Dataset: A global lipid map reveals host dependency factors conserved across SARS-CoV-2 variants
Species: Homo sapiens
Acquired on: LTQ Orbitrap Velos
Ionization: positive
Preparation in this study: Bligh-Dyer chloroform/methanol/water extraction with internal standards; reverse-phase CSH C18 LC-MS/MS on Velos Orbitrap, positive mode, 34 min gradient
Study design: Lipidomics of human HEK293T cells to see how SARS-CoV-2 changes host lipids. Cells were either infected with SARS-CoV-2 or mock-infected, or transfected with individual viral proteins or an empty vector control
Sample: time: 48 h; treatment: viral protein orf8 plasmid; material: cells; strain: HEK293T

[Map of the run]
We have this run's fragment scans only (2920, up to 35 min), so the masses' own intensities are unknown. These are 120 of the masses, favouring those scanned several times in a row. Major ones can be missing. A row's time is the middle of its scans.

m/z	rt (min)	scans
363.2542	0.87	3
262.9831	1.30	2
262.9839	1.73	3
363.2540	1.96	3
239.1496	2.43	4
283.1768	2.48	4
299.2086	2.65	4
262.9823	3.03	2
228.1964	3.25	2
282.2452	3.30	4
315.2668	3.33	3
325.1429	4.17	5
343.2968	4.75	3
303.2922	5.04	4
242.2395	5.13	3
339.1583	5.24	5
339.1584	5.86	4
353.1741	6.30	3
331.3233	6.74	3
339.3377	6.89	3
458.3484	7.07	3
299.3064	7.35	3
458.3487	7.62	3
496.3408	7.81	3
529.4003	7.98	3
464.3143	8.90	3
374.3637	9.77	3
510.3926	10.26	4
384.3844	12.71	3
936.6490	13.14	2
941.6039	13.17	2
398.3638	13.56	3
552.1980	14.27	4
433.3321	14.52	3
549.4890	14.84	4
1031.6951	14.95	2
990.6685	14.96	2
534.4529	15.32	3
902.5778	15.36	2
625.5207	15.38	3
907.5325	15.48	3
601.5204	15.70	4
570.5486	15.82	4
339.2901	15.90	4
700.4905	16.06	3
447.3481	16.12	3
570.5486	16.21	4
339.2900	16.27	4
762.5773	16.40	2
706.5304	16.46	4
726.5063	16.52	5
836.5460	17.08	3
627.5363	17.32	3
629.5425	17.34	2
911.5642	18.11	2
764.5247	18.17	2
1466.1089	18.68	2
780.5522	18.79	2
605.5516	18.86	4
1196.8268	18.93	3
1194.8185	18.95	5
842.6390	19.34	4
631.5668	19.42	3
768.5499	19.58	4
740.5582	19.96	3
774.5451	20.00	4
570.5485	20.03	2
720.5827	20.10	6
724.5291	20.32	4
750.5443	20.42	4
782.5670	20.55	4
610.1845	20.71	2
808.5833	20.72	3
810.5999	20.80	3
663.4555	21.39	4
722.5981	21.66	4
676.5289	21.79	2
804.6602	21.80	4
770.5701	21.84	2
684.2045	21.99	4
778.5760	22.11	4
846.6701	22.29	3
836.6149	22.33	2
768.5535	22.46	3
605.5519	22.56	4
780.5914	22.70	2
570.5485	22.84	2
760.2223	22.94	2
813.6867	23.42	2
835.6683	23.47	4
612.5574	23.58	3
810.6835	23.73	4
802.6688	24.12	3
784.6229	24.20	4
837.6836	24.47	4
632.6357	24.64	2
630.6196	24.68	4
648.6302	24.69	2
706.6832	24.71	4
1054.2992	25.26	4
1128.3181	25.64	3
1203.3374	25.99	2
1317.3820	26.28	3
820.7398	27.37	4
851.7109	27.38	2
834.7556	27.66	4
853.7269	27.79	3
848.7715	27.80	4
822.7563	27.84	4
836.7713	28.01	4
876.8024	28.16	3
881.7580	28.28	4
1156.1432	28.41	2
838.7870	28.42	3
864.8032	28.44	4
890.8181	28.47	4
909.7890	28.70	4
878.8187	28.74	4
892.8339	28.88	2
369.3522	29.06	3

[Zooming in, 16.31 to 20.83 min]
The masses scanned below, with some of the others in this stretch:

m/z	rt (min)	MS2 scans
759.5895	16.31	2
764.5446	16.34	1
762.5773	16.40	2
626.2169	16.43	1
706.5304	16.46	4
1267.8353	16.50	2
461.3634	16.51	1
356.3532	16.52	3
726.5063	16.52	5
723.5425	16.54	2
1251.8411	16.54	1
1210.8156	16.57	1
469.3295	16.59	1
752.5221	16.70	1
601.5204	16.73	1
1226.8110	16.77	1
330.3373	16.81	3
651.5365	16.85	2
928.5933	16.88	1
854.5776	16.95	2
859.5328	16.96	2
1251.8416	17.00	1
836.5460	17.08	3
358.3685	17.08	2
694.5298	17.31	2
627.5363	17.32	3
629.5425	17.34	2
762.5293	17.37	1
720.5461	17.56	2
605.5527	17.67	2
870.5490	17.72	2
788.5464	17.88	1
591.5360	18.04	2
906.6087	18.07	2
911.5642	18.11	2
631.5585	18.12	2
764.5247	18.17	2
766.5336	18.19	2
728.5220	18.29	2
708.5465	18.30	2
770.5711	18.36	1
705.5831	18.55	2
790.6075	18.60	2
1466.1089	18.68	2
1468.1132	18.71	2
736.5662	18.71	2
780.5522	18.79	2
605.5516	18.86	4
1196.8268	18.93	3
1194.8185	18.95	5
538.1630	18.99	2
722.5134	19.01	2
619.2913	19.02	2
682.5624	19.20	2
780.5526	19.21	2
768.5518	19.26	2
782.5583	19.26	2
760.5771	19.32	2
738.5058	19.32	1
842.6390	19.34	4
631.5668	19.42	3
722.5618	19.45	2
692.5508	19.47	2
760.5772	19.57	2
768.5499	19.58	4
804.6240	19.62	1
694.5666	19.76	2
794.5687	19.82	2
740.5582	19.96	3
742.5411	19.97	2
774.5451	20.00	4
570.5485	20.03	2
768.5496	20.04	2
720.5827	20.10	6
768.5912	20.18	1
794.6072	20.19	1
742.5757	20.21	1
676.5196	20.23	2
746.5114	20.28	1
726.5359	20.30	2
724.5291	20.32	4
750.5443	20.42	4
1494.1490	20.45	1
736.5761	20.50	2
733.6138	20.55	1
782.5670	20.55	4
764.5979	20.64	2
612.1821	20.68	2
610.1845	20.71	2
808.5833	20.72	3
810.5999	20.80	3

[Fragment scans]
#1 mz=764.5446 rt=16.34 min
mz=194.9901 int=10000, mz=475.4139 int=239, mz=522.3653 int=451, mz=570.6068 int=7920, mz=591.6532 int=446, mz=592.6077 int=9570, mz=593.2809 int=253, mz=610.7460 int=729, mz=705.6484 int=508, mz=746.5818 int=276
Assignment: Best ion formula, uncertain: C40H79NO10P+. A better scan would help confirm this.

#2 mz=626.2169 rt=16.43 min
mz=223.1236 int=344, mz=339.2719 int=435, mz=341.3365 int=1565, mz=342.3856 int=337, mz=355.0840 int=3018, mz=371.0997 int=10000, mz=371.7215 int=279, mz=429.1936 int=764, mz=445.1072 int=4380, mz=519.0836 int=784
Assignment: Likely siloxane background ion. A better scan would help confirm this. (p = 0.93)

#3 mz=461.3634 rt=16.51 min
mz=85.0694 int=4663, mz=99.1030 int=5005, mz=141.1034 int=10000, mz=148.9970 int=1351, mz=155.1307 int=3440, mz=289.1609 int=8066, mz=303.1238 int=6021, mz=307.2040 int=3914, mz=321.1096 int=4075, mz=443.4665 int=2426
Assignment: The ion is C29H49O4+. A better scan would help confirm this. Some main peaks are unassigned, so the spectrum may be mixed.

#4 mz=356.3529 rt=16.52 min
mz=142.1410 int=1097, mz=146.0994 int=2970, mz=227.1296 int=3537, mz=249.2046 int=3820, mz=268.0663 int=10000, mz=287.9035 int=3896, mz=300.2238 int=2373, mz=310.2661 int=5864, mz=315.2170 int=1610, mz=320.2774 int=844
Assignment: The ion is C22H46NO2+. Some main peaks are unassigned, so the spectrum may be mixed.

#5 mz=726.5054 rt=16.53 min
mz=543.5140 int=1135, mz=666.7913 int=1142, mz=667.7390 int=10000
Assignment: Best ion formula, uncertain: C38H74NNaO8P+. A better scan would help confirm this. Some main peaks are unassigned, so the spectrum may be mixed.

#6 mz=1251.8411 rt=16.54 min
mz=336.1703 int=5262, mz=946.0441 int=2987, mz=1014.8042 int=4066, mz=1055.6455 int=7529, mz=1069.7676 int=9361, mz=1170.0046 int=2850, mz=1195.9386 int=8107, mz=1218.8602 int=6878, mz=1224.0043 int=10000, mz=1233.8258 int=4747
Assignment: Best ion formula, uncertain: C63H112N12NaO12+. Another ion of the same compound would help confirm this.

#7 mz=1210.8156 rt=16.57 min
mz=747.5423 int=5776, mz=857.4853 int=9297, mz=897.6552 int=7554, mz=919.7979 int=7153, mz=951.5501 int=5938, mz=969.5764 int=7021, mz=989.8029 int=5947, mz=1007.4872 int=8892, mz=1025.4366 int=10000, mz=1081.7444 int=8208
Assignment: C61H109N11NaO12+; most likely C61H109N11O12 as [M+Na]+. No structure assigned. Some main peaks are unassigned, so the spectrum may be mixed.

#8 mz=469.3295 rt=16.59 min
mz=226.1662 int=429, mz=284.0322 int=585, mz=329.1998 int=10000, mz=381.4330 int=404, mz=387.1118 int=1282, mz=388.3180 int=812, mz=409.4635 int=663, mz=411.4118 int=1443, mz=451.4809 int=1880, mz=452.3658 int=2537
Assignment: Best ion formula, uncertain: C28H46NaO4+. A better scan would help confirm this. Some main peaks are unassigned, so the spectrum may be mixed.

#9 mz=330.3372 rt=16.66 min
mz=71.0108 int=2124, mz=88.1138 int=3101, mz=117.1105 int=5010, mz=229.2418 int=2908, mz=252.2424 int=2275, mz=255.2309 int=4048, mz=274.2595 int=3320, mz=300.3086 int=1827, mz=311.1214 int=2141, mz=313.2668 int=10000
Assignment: Best ion formula, uncertain: C20H44NO2+. Some main peaks are unassigned, so the spectrum may be mixed.

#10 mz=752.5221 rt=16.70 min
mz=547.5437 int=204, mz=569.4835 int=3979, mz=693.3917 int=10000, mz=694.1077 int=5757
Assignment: Best ion formula, uncertain: C40H76NNaO8P+. Some main peaks are unassigned, so the spectrum may be mixed.

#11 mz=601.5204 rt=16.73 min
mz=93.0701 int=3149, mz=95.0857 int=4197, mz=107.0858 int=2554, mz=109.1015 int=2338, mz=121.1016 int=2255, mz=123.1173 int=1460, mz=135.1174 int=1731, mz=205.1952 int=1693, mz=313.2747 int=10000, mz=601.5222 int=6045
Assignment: Best ion formula, uncertain: C39H69O4+.
Fragment ions:
  93.0701 = C7H9+
  95.0857 = C7H11+
  107.0858 = C8H11+
  109.1015 = C8H13+
  121.1016 = C9H13+
  123.1173 = C9H15+
  135.1174 = C10H15+
  205.1952 = C15H25+
  313.2747 = C19H37O3+
  601.5222 = C39H69O4+ precursor

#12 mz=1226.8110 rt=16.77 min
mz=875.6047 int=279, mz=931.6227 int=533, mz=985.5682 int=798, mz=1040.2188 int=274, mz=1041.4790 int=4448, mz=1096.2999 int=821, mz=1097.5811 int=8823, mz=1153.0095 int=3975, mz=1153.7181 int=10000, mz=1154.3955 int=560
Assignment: Best ion formula, uncertain: C61H109N11NaO13+. Some main peaks are unassigned, so the spectrum may be mixed.

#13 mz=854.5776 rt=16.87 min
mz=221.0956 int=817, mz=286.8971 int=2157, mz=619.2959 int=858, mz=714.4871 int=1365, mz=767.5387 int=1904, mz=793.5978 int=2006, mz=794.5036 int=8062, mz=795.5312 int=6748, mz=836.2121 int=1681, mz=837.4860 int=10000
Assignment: Best ion formula, uncertain: C43H85NO13P+. A better scan would help confirm this.

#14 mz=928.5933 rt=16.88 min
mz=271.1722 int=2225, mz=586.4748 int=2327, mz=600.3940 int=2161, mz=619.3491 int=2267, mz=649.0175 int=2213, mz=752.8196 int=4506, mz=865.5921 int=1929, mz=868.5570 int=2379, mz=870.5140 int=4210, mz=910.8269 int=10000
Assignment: Best ion formula, uncertain: C49H87NO13P+. A better scan would help confirm this.

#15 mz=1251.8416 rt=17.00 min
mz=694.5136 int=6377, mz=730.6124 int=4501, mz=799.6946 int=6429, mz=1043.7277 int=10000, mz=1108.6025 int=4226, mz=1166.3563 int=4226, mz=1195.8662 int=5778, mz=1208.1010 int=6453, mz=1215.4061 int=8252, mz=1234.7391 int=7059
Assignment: Best ion formula, uncertain: C63H112N12NaO12+. Another ion of the same compound would help confirm this. Some main peaks are unassigned, so the spectrum may be mixed.

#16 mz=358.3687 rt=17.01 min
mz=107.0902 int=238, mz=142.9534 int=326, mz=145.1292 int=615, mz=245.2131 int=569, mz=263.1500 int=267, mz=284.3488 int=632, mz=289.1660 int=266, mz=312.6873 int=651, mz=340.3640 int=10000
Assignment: Best ion formula, uncertain: C22H48NO2+. Some main peaks are unassigned, so the spectrum may be mixed.

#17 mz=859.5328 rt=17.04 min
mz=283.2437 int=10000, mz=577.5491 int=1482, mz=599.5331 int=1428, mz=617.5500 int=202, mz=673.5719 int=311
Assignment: Likely the lipid PI 34:1 (C43H81O13P, [M+Na]+). A better scan would help confirm this. (p = 0.75).
Fragment ions:
  283.2437 = C21H31+

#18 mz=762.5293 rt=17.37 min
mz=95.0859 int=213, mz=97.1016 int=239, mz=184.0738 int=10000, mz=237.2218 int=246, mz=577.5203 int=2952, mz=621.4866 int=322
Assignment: C40H77NO10P+; most likely C40H76NO10P as [M+H]+. No structure assigned. (p = 0.96). Class: Glycerophospholipids.
Fragment ions:
  184.0738 = C5H15NO4P+
  577.5203 = C37H69O4+

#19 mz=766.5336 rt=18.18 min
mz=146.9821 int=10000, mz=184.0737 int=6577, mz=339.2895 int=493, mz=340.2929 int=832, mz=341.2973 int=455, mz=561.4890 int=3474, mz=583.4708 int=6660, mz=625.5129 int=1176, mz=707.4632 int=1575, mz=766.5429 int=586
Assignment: The ion is C41H78NNaO8P+. (p = 0.99). Class: Glycerophospholipids.
Fragment ions:
  146.9821 = C2H5NaO4P+
  339.2895 = C21H39O3+
  707.4632 = C38H69NaO8P+
  766.5429 = C41H78NNaO8P+ precursor

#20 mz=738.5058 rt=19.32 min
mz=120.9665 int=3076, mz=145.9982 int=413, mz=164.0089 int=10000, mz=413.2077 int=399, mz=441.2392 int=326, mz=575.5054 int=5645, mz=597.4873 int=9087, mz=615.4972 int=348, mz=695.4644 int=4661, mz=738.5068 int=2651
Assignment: C39H74NNaO8P+; most likely C39H74NO8P as [M+Na]+. No structure assigned. (p = 0.95).
Fragment ions:
  145.9982 = C2H6NNaO3P+
  164.0089 = C2H8NNaO4P+
  575.5054 = C37H67O4+
  695.4644 = C37H69NaO8P+
  738.5068 = C39H74NNaO8P+ precursor

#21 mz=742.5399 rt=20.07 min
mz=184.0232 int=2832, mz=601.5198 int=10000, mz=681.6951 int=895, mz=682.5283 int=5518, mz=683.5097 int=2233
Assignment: Fragments are those of a phosphatidylethanolamine. Mass fits PE 36:3, C41H76NO8P, as [M+H]+.
Fragment ions:
  601.5198 = C39H69O4+

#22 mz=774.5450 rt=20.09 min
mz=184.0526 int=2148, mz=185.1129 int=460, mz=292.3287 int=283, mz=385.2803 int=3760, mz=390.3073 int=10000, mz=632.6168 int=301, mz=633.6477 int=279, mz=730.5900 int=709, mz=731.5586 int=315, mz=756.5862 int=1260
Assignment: Best ion formula, uncertain: C45H77NO7P+. A better scan would help confirm this.

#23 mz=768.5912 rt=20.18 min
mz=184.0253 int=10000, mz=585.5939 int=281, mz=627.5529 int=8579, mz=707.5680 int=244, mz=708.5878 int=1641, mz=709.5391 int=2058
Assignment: Best ion formula, uncertain: C44H83NO7P+. A better scan would help confirm this.

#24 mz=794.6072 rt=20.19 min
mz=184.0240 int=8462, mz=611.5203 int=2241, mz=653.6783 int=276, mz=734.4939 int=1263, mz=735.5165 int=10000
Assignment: Best ion formula, uncertain: C46H85NO7P+.

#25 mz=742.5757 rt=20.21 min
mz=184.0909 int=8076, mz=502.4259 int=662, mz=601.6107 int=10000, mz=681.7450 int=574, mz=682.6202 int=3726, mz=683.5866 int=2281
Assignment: Best ion formula, uncertain: C42H81NO7P+. A better scan would help confirm this.

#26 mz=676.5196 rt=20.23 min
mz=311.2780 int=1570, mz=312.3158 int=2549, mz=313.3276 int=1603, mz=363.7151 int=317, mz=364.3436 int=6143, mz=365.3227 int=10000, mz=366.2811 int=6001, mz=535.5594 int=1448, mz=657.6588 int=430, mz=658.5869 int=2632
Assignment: Best ion formula, uncertain: C37H73NO7P+. The selected precursor is its M+2 isotope peak. (p = 0.59)

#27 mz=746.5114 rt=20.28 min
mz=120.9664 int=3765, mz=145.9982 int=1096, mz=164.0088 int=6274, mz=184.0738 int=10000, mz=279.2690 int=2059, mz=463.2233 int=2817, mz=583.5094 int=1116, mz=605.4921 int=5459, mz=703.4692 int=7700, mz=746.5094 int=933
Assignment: Best ion formula, uncertain: C41H74NNaO7P+. (p = 0.71). Class: Glycerophospholipids. A better scan would help confirm this.
Fragment ions:
  145.9982 = C2H6NNaO3P+
  164.0088 = C2H8NNaO4P+
  279.2690 = C19H35O+
  463.2233 = C23H37NaO6P+
  703.4692 = C39H69NaO7P+
  746.5094 = C41H74NNaO7P+ precursor

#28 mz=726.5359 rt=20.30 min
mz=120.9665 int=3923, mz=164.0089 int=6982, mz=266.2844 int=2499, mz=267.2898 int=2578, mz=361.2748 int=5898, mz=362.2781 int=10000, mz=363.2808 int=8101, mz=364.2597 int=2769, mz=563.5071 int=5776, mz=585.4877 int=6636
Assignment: The ion is C41H75NO7P+. (p = 0.94) Class: Glycerophospholipids. The selected precursor is its M+2 isotope peak.

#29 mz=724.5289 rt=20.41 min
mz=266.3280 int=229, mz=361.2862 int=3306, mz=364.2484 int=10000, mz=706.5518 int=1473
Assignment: Best ion formula, uncertain: C41H75NO7P+. (p = 0.85). Class: Glycerophospholipids. A better scan would help confirm this.
Fragment ions:
  361.2862 = C20H42O3P+
  364.2484 = C21H34NO4+

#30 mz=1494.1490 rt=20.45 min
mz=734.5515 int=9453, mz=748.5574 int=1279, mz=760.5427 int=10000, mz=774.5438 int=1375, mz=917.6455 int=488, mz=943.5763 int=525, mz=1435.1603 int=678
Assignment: Best ion formula, uncertain: C80H164N2NaO16P2+. Another ion of the same compound would help confirm this. Some main peaks are unassigned, so the spectrum may be mixed.

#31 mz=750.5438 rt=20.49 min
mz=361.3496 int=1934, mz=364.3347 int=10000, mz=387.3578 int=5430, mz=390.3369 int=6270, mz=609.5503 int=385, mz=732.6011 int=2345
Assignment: Likely the lipid PE 38:4 (C43H78NO8P, [M+H-H2O]+). A better scan would help confirm this. (p = 0.72).
Fragment ions:
  390.3369 = C25H44NO2+

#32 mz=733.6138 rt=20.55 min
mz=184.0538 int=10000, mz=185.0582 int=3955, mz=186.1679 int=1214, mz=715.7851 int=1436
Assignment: Best ion formula, uncertain: C41H84N2O6P+. The selected precursor is its M+2 isotope peak.

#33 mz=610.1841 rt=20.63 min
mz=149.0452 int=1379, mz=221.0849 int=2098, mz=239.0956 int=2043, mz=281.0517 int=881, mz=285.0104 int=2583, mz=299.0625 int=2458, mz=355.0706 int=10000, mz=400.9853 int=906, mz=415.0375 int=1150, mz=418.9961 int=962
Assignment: Likely siloxane background ion. (p = 0.95)

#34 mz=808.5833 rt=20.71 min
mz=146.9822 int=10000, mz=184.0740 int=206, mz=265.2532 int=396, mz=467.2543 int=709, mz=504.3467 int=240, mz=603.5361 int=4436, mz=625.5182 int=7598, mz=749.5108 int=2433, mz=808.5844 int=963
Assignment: The ion is C44H84NNaO8P+. (p = 0.95). Class: Glycerophospholipids.
Fragment ions:
  146.9822 = C2H5NaO4P+
  467.2543 = C23H41NaO6P+
  749.5108 = C41H75NaO8P+
  808.5844 = C44H84NNaO8P+ precursor

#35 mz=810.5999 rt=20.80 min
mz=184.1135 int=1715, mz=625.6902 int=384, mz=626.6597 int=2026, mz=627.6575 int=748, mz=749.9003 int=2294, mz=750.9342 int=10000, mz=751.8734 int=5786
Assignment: Best ion formula, uncertain: C46H85NO8P+. A better scan would help confirm this. Some main peaks are unassigned, so the spectrum may be mixed.

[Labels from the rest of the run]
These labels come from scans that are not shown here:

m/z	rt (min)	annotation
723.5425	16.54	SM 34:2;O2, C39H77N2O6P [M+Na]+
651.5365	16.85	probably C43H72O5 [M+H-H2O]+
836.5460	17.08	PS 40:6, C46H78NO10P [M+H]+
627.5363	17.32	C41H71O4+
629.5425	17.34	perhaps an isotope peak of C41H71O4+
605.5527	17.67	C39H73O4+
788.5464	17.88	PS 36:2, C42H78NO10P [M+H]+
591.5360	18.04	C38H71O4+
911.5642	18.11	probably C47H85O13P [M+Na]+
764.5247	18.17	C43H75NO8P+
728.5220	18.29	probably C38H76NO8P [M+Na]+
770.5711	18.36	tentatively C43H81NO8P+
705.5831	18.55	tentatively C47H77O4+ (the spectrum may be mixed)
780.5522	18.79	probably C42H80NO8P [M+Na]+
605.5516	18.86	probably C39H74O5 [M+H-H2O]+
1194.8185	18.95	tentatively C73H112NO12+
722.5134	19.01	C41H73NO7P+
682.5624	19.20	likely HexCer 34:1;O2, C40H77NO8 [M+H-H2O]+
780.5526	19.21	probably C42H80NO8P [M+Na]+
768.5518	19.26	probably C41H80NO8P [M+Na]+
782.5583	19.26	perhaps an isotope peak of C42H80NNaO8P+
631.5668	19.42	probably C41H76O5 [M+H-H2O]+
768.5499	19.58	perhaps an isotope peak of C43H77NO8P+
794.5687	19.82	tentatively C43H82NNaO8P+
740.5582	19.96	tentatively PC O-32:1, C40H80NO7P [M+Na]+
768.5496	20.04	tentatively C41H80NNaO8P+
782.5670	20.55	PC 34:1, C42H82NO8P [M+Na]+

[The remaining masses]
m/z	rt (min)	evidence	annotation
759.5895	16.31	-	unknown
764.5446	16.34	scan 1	tentatively C40H79NO10P+
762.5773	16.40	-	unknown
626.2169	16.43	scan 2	probably a siloxane background ion
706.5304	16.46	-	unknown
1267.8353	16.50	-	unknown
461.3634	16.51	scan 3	probably C29H49O4+ (the spectrum may be mixed)
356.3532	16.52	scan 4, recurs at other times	probably C22H46NO2+ (the spectrum may be mixed) (perhaps background, or a peak's tail)
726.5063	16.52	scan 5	tentatively C38H74NNaO8P+ (the spectrum may be mixed)
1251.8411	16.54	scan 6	tentatively C63H112N12NaO12+
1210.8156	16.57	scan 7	probably C61H109N11O12 [M+Na]+ (the spectrum may be mixed)
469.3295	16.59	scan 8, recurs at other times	tentatively C28H46NaO4+ (the spectrum may be mixed) (perhaps background, or a peak's tail)
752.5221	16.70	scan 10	tentatively C40H76NNaO8P+ (the spectrum may be mixed)
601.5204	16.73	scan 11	tentatively C39H69O4+
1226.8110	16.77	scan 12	tentatively C61H109N11NaO13+ (the spectrum may be mixed)
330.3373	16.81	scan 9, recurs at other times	tentatively C20H44NO2+ (the spectrum may be mixed) (perhaps background, or a peak's tail)
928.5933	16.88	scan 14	tentatively C49H87NO13P+
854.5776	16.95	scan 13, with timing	probably [M+NH4]+ of the molecule that gives 859.5328 (likely PI 34:1)
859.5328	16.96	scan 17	likely PI 34:1, C43H81O13P [M+Na]+
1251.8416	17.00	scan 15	tentatively C63H112N12NaO12+ (the spectrum may be mixed)
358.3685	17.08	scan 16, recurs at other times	tentatively C22H48NO2+ (the spectrum may be mixed) (perhaps background, or a peak's tail)
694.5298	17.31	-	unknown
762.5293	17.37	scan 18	probably C40H76NO10P [M+H]+
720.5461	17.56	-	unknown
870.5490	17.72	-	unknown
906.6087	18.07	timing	probably [M+NH4]+ of the molecule that gives 911.5642 (C47H85O13P)
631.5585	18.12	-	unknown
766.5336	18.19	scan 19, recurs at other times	C41H78NNaO8P+ (perhaps background, or a peak's tail)
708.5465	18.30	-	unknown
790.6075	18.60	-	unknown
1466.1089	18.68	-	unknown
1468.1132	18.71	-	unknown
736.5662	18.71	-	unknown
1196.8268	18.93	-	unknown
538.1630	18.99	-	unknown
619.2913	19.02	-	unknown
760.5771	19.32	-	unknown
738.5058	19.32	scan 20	probably C39H74NO8P [M+Na]+
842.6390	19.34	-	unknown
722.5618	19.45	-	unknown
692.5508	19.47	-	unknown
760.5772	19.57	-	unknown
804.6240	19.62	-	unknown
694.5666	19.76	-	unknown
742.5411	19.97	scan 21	PE 36:3, C41H76NO8P [M+H]+
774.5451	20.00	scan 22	tentatively C45H77NO7P+
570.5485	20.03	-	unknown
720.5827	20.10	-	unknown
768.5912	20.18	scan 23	tentatively C44H83NO7P+
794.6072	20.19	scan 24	tentatively C46H85NO7P+
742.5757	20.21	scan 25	tentatively C42H81NO7P+
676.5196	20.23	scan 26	perhaps an isotope peak of C37H73NO7P+
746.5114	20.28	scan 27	tentatively C41H74NNaO7P+
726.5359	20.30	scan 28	perhaps an isotope peak of C41H75NO7P+
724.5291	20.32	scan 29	tentatively C41H75NO7P+
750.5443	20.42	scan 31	likely PE 38:4, C43H78NO8P [M+H-H2O]+
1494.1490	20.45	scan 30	tentatively C80H164N2NaO16P2+ (the spectrum may be mixed)
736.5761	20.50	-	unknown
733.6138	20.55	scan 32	perhaps an isotope peak of C41H84N2O6P+
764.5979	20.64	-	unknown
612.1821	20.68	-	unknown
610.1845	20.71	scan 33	probably a siloxane background ion
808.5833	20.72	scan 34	C44H84NNaO8P+
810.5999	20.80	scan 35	tentatively C46H85NO8P+ (the spectrum may be mixed)

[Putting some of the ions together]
- At 16.96 min, 2 masses probably come from one molecule, likely PI 34:1 (C43H81O13P): 859.5328 [M+Na]+ and 854.5776 [M+NH4]+.
- At 18.11 min, 2 masses probably come from one molecule, C47H85O13P: 911.5642 [M+Na]+ and 906.6087 [M+NH4]+.